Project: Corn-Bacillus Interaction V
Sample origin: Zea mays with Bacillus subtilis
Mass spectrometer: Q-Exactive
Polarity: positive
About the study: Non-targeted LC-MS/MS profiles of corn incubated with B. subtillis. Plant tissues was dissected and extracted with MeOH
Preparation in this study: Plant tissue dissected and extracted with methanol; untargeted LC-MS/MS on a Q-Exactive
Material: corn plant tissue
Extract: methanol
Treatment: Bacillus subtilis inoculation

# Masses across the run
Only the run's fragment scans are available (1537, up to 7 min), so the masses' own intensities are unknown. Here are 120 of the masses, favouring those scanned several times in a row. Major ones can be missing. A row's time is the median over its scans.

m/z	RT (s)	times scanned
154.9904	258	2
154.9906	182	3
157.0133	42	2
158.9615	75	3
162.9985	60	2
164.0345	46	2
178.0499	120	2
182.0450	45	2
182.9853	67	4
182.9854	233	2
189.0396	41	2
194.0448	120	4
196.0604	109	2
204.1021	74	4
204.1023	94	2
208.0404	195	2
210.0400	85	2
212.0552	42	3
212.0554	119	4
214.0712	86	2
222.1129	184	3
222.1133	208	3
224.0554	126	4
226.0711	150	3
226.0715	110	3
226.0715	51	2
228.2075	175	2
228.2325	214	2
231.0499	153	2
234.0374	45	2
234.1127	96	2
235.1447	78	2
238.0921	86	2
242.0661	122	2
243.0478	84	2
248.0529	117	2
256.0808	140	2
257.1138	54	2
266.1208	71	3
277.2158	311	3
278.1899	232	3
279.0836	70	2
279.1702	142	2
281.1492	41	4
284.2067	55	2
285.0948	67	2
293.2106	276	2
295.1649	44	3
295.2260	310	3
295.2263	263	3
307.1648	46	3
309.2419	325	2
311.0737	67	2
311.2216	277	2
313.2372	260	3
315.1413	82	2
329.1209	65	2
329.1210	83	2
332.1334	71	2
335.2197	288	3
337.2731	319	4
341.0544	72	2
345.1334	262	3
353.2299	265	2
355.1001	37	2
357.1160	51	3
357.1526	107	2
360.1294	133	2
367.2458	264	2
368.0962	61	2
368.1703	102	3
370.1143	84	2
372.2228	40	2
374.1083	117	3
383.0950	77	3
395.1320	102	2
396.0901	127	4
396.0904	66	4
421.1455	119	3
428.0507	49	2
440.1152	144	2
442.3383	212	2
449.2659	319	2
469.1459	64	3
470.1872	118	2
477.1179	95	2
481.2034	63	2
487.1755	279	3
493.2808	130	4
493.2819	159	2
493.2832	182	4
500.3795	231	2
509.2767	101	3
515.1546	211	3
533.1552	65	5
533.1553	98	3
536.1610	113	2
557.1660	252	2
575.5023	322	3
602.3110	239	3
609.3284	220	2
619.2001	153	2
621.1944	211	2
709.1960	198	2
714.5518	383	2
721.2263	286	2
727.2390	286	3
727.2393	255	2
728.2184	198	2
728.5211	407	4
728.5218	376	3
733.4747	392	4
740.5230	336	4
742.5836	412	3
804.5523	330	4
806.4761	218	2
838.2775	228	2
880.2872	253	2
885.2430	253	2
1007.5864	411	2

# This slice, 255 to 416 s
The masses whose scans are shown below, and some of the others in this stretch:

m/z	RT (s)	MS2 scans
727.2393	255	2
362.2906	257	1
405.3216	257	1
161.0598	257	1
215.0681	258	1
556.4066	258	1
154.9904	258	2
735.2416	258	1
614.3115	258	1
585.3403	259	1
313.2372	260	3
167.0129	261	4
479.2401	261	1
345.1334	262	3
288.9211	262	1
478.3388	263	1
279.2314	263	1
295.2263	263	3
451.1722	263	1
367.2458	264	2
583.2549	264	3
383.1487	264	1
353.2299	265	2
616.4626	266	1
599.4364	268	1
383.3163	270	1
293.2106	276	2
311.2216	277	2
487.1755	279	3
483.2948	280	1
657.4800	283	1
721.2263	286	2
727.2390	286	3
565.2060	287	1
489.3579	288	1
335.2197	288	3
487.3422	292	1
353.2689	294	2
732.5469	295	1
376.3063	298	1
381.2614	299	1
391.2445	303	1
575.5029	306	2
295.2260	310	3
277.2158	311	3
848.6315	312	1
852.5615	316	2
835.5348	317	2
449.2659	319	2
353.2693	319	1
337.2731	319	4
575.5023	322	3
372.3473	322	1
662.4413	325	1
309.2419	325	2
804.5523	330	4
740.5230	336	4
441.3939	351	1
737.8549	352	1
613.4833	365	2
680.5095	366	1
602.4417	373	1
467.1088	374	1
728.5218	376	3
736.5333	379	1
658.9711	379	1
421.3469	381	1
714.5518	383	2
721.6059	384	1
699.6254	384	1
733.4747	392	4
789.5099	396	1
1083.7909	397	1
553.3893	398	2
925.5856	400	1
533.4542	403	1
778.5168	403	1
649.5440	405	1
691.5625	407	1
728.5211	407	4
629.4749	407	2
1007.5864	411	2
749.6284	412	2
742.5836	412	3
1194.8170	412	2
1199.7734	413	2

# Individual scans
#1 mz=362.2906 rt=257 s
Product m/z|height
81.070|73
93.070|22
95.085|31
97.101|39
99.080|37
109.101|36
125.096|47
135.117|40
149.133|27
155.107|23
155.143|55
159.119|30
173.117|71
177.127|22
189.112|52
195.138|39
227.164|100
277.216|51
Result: The ion is C19H40NO5+. Estimated probability 0.94.

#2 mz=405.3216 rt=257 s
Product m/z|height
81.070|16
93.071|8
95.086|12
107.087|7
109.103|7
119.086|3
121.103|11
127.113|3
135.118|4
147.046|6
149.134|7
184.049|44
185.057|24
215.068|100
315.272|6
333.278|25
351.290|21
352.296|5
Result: The ion is C22H45O6+. A better scan would help confirm this. Some main peaks are unassigned, so the spectrum may be mixed.

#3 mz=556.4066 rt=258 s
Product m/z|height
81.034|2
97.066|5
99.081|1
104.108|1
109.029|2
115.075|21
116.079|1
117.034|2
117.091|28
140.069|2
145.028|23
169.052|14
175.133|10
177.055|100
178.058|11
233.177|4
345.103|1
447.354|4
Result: Ion C27H58NO10+, likely [M+NH4]+ of C27H54O10; structure open. A better scan would help confirm this. Estimated probability 0.90.

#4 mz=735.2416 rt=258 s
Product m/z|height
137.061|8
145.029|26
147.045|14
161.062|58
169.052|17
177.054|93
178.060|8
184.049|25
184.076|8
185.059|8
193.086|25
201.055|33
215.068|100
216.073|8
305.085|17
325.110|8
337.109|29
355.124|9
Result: Ion formula probably C40H40NaO12+. Estimated probability 0.89.

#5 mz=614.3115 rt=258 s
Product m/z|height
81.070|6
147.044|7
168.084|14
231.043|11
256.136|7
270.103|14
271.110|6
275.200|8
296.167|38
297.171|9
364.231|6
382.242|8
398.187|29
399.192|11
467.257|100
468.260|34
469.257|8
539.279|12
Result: Ion C29H48N3O9S+, likely [M+H]+ of C29H47N3O9S; structure open. Estimated probability 0.75. Likely class: Carboxylic acids and derivatives. Another ion of the same compound would help confirm this.

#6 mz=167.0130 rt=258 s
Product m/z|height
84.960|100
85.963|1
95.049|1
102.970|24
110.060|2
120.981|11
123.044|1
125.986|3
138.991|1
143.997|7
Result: Likely inorganic or metal-containing ion. Estimated probability 0.80.

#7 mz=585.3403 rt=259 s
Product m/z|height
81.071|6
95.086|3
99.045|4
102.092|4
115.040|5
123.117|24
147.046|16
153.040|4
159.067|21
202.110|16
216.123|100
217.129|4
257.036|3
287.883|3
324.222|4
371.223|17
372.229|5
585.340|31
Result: Ion formula probably C29H49N2O10+. Estimated probability 0.58.

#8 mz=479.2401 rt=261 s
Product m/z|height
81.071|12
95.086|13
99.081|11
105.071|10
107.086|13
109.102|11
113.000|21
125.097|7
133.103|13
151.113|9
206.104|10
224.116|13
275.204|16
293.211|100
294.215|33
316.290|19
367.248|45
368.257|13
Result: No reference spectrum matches. No confident formula. Low-mass fragments fit 107.086 C8H11+, 105.071 C8H9+, 99.081 C6H11O+, 95.086 C7H11+, 81.071 C6H9+.

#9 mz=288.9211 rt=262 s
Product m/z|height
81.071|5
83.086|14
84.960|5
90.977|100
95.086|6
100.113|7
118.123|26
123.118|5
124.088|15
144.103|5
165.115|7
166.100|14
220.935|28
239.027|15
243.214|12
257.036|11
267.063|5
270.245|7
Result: Likely inorganic or metal-containing ion. A better scan would help confirm this. Estimated probability 0.77.

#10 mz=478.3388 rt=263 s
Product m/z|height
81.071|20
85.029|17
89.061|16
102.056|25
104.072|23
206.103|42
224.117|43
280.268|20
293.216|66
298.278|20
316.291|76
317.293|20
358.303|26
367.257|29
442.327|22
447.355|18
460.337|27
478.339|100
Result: Ion formula probably C24H48NO8+. A better scan would help confirm this.

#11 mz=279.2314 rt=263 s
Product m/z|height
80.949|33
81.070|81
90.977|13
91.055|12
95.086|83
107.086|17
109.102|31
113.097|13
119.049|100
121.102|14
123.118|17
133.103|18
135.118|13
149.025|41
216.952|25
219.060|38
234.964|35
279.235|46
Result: The ion is C18H31O2+. A better scan would help confirm this. Estimated probability 0.94.

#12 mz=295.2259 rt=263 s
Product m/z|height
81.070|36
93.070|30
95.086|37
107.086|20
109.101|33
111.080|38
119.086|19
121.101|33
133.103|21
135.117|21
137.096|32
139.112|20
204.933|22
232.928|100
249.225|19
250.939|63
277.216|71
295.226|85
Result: Ion formula probably C18H31O3+. Estimated probability 0.56.

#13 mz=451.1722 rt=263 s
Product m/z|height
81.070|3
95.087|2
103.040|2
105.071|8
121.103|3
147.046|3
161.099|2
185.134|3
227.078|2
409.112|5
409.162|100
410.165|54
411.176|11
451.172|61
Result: Fragment formulas: 409.162 C22H26NaO6+, 105.071 C8H9+. Ion C24H28NaO7+, likely [M+Na]+ of C24H28O7; structure open. Estimated probability 0.71.
Candidates for C24H28O7 [M+Na]+, with the chance of each:
- 0.18 COc1cc(CC(C)C(C)C(=O)c2ccc(OC(C)=O)c(OC)c2)ccc1OC(C)=O
- 0.05 COc1cc2c(c(OC(C)=O)c1OC)-c1c(cc3c(c1OC)OCO3)CC(C)C(C)C2
- 0.03 COc1cc(CC2COCC2Cc2ccc(OC(C)=O)c(OC)c2)ccc1OC(C)=O (in silico)
- 0.74 not listed

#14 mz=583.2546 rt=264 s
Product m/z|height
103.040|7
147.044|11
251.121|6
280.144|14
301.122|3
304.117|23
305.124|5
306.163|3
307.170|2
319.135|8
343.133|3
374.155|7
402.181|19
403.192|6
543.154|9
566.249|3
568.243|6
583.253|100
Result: Ion formula probably C30H40NaO10+. A better scan would help confirm this. Estimated probability 0.77.

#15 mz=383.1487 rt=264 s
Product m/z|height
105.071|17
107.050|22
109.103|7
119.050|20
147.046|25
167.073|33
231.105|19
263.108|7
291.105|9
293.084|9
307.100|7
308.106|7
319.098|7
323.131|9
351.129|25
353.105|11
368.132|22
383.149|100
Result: The ion is C22H23O6+. A better scan would help confirm this.

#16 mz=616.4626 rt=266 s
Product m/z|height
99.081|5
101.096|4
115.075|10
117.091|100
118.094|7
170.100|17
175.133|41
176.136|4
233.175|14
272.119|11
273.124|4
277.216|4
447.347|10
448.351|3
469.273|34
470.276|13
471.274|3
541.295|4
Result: [M+NH4]+ of C30H62O11, probably PPG (10), CC(O)COC(C)COC(C)COC(C)COC(C)COC(C)COC(C)COC(C)COC(C)COC(C)CO. Estimated probability 0.75.
Candidates for C30H62O11 [M+NH4]+, with the chance of each:
- 0.75 PPG (10), CC(O)COC(C)COC(C)COC(C)COC(C)COC(C)COC(C)COC(C)COC(C)COC(C)CO
- 0.25 not listed

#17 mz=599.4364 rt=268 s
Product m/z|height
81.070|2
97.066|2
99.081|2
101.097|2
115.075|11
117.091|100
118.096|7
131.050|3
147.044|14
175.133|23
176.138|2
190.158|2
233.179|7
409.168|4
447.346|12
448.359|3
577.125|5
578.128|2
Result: Appears at about the same time as scan 16, and together they fit one molecule, C30H62O11, as [M+NH4]+ there and [M+H]+ here. Assigned ions: 175.133 C9H19O3+, 147.044 C9H7O2+, 117.091 C6H13O2+, 115.075 C6H11O2+. PPG (10), CC(O)COC(C)COC(C)COC(C)COC(C)COC(C)COC(C)COC(C)COC(C)COC(C)CO or a close isomer (C30H62O11, [M+H]+). Estimated probability 0.94.
Candidates for C30H62O11 [M+H]+, with the chance of each:
- 0.49 PPG (10), CC(O)COC(C)COC(C)COC(C)COC(C)COC(C)COC(C)COC(C)COC(C)COC(C)CO
- 0.09 CC(O)COC(C)COC(C)COC(C)COC(C)COCC(C)OCC(C)OCC(C)OCC(C)OCC(C)O
- 0.42 not listed

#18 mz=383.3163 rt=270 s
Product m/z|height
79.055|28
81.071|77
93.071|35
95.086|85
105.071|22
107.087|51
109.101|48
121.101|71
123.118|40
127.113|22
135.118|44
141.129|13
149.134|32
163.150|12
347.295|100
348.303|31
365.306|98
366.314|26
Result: Ion C23H43O4+, likely [M+H]+ of C23H42O4; structure open. Estimated probability 0.87.

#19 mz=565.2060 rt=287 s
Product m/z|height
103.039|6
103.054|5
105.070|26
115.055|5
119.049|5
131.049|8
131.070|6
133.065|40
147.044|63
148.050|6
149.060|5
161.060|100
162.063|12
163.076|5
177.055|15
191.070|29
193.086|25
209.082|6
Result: Ion formula probably C31H33O10+. Estimated probability 0.82.
Candidates, with the chance of each:
- 0.08 COc1cc(C(O)C(C)Oc2c(OC)cc(C=CCOC(=O)C=Cc3ccc(O)cc3)cc2OC)cc2c1OCO2 as [M+H]+ (in silico)
- 0.03 COc1cc(C(O)C(COC(=O)C=Cc2ccc(O)cc2)Oc2c(OC)cc(C=CCO)cc2OC)cc(OC)c1O as [M+H-H2O]+ (in silico)
- 0.89 not listed

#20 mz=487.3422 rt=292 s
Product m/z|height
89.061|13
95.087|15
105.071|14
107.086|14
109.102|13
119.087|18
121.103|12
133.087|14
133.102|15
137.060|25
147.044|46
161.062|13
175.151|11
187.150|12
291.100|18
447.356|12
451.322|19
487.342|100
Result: The ion is C30H47O5+.

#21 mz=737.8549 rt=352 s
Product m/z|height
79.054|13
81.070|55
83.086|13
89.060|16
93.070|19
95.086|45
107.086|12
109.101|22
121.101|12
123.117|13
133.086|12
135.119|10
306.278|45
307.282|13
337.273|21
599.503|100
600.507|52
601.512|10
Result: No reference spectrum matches. No confident formula. Low-mass fragments fit 109.101 C8H13+, 95.086 C7H11+, 93.070 C7H9+, 89.060 C4H9O2+, 81.070 C6H9+. Often a marker: 89.060 (polyethylene glycol unit); isomers are possible.

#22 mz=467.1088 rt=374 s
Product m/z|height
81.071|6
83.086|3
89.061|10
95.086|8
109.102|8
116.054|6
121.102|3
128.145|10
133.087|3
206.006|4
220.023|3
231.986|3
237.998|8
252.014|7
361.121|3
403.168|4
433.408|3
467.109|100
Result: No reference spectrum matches. No confident formula. Low-mass fragments fit 133.087 C6H13O3+, 95.086 C7H11+, 83.086 C6H11+, 81.071 C6H9+. Often a marker: 133.087 (polyethylene glycol unit); isomers are possible.

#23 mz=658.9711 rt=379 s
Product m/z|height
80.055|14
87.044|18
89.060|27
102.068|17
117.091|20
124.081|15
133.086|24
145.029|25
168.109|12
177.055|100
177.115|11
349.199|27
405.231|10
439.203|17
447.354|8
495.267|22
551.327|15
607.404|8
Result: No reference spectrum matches. No confident formula. Low-mass fragments fit 89.060 C4H9O2+, 87.044 C4H7O2+. Often a marker: 89.060 (polyethylene glycol unit); isomers are possible.

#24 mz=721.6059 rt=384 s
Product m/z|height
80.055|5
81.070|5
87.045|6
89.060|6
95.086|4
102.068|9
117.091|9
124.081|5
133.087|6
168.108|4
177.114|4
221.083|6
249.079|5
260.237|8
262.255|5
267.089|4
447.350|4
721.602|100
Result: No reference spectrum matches. No confident formula. Low-mass fragments fit 133.087 C6H13O3+, 95.086 C7H11+, 89.060 C4H9O2+, 87.045 C4H7O2+, 81.070 C6H9+. Often a marker: 133.087 (polyethylene glycol unit), 89.060 (polyethylene glycol unit); isomers are possible.

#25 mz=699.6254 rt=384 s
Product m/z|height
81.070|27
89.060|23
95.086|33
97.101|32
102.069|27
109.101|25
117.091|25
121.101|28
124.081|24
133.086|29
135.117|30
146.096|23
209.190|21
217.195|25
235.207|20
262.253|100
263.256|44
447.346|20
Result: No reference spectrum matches. No confident formula. Low-mass fragments fit 135.117 C10H15+, 121.101 C9H13+, 97.101 C7H13+, 95.086 C7H11+, 81.070 C6H9+.

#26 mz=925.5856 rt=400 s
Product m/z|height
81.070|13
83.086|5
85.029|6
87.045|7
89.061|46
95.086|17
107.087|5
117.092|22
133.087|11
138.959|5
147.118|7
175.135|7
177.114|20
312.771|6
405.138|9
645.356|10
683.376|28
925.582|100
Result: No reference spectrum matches. No confident formula. Low-mass fragments fit 95.086 C7H11+, 87.045 C4H7O2+, 85.029 C4H5O2+, 83.086 C6H11+, 81.070 C6H9+.

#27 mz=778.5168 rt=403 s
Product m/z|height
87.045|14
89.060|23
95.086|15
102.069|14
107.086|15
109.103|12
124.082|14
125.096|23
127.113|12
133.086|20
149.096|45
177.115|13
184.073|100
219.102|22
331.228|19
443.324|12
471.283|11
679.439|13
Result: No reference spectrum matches. No confident formula. Low-mass fragments fit 107.086 C8H11+, 95.086 C7H11+, 89.060 C4H9O2+, 87.045 C4H7O2+. Often a marker: 89.060 (polyethylene glycol unit); isomers are possible.

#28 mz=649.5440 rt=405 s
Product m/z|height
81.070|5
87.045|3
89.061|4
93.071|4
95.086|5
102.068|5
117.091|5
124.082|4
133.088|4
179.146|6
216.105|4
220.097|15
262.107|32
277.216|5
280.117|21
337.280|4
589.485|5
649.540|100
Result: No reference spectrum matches. No confident formula. Low-mass fragments fit 117.091 C6H13O2+, 95.086 C7H11+, 89.061 C4H9O2+, 87.045 C4H7O2+, 81.070 C6H9+.

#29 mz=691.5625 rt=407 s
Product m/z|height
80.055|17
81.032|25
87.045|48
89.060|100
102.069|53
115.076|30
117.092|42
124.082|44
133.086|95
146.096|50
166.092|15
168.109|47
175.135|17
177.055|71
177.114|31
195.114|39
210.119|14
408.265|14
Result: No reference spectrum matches. No confident formula. Low-mass fragments fit 146.096 C10H12N+, 115.076 C6H11O2+, 89.060 C4H9O2+. Often a marker: 89.060 (polyethylene glycol unit); isomers are possible.

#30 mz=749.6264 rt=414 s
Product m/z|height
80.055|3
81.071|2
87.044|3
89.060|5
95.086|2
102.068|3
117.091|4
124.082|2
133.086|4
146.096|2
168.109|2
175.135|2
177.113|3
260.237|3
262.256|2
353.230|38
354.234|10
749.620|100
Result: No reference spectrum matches. No confident formula. Low-mass fragments fit 146.096 C10H12N+, 133.086 C6H13O3+, 89.060 C4H9O2+, 87.044 C4H7O2+.

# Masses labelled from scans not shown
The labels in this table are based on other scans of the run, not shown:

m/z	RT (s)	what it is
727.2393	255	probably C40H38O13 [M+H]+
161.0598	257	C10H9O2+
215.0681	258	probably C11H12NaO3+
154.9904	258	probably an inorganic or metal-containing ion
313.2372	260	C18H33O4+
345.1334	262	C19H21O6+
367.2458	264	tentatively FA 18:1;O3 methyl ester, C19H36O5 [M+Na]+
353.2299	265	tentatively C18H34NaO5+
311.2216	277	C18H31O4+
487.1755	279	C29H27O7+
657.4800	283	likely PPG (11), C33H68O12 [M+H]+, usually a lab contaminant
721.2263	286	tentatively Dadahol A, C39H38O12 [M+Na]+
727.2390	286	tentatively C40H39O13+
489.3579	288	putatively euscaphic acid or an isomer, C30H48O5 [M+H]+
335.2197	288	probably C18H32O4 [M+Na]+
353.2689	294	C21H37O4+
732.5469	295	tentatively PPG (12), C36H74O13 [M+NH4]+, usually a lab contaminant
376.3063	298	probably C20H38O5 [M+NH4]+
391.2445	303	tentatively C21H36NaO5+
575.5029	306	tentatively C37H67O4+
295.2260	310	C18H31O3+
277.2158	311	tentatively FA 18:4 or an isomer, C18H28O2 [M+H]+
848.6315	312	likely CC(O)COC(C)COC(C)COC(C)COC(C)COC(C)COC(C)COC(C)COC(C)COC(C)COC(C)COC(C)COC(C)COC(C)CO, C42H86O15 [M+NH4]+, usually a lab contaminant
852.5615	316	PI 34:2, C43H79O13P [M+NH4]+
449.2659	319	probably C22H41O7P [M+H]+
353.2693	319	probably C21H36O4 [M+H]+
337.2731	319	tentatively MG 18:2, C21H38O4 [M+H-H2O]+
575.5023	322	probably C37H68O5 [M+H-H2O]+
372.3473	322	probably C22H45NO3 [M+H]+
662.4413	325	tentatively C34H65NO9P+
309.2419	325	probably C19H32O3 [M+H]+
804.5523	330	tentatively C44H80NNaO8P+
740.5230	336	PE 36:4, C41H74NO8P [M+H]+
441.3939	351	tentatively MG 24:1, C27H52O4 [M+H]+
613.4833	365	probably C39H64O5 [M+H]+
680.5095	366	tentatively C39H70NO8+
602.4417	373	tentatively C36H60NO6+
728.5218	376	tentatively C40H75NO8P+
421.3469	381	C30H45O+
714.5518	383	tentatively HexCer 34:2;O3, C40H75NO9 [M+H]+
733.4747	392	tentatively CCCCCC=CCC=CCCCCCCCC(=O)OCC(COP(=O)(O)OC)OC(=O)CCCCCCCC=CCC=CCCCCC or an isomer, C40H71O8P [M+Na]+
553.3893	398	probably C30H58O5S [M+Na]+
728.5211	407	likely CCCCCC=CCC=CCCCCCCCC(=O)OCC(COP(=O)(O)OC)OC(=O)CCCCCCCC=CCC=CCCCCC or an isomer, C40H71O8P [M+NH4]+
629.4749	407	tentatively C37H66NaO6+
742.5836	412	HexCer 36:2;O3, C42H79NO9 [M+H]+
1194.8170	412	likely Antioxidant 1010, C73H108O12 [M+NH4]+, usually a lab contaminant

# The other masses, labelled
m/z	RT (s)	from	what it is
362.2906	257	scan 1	C19H40NO5+
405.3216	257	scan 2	probably C22H45O6+ (the spectrum may be mixed)
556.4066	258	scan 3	probably C27H54O10 [M+NH4]+
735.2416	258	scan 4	tentatively C40H40NaO12+
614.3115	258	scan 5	probably C29H47N3O9S [M+H]+
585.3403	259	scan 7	tentatively C29H49N2O10+
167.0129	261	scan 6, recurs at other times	probably an inorganic or metal-containing ion (perhaps background, or a peak's tail)
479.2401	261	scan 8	unknown
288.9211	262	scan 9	probably an inorganic or metal-containing ion
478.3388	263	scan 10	tentatively C24H48NO8+
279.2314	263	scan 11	probably C18H31O2+
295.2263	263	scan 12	tentatively C18H31O3+
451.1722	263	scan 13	probably C24H28O7 [M+Na]+
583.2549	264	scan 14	tentatively C30H40NaO10+
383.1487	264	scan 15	probably C22H23O6+
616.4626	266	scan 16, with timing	probably [M+NH4]+ of the molecule that gives 599.4364 (PPG (10) or an isomer), usually a lab contaminant
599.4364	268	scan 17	PPG (10) or an isomer, C30H62O11 [M+H]+, usually a lab contaminant
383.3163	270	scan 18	probably C23H42O4 [M+H]+
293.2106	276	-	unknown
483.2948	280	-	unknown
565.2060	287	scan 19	tentatively C31H33O10+
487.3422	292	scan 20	probably C30H47O5+
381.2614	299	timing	probably [M+Na]+ of the molecule that gives 376.3063 (C20H38O5)
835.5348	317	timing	probably [M+H]+ of the molecule that gives 852.5615 (PI 34:2)
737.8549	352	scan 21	unknown
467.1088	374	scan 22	unknown
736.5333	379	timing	probably [M+Na]+ of the molecule that gives 714.5518 (tentatively HexCer 34:2;O3)
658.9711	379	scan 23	unknown
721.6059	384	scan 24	unknown
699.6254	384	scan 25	unknown
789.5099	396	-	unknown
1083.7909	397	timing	probably [2M+Na]+ of the molecule that gives 553.3893 (C30H58O5S)
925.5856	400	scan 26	unknown
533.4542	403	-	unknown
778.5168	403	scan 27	unknown
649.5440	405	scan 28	unknown
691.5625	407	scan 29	unknown
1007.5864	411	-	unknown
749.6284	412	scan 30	unknown
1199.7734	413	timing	probably [M+Na]+ of the molecule that gives 1194.8170 (likely Antioxidant 1010), usually a lab contaminant

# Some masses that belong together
- At 268 s, 2 masses probably come from one molecule, PPG (10) or an isomer (C30H62O11), usually a lab contaminant: 599.4364 [M+H]+ and 616.4626 [M+NH4]+.
- At 298 s, 2 masses probably come from one molecule, C20H38O5: 376.3063 [M+NH4]+ and 381.2614 [M+Na]+.
- At 316 s, 2 masses probably come from one molecule, PI 34:2 (C43H79O13P): 852.5615 [M+NH4]+ and 835.5348 [M+H]+.
- At 383 s, 2 masses probably come from one molecule, tentatively HexCer 34:2;O3 (C40H75NO9): 714.5518 [M+H]+ and 736.5333 [M+Na]+.
- At 398 s, 2 masses probably come from one molecule, C30H58O5S: 553.3893 [M+Na]+ and 1083.7909 [2M+Na]+.
- At 412 s, 2 masses probably come from one molecule, likely Antioxidant 1010 (C73H108O12), usually a lab contaminant: 1194.8170 [M+NH4]+ and 1199.7734 [M+Na]+.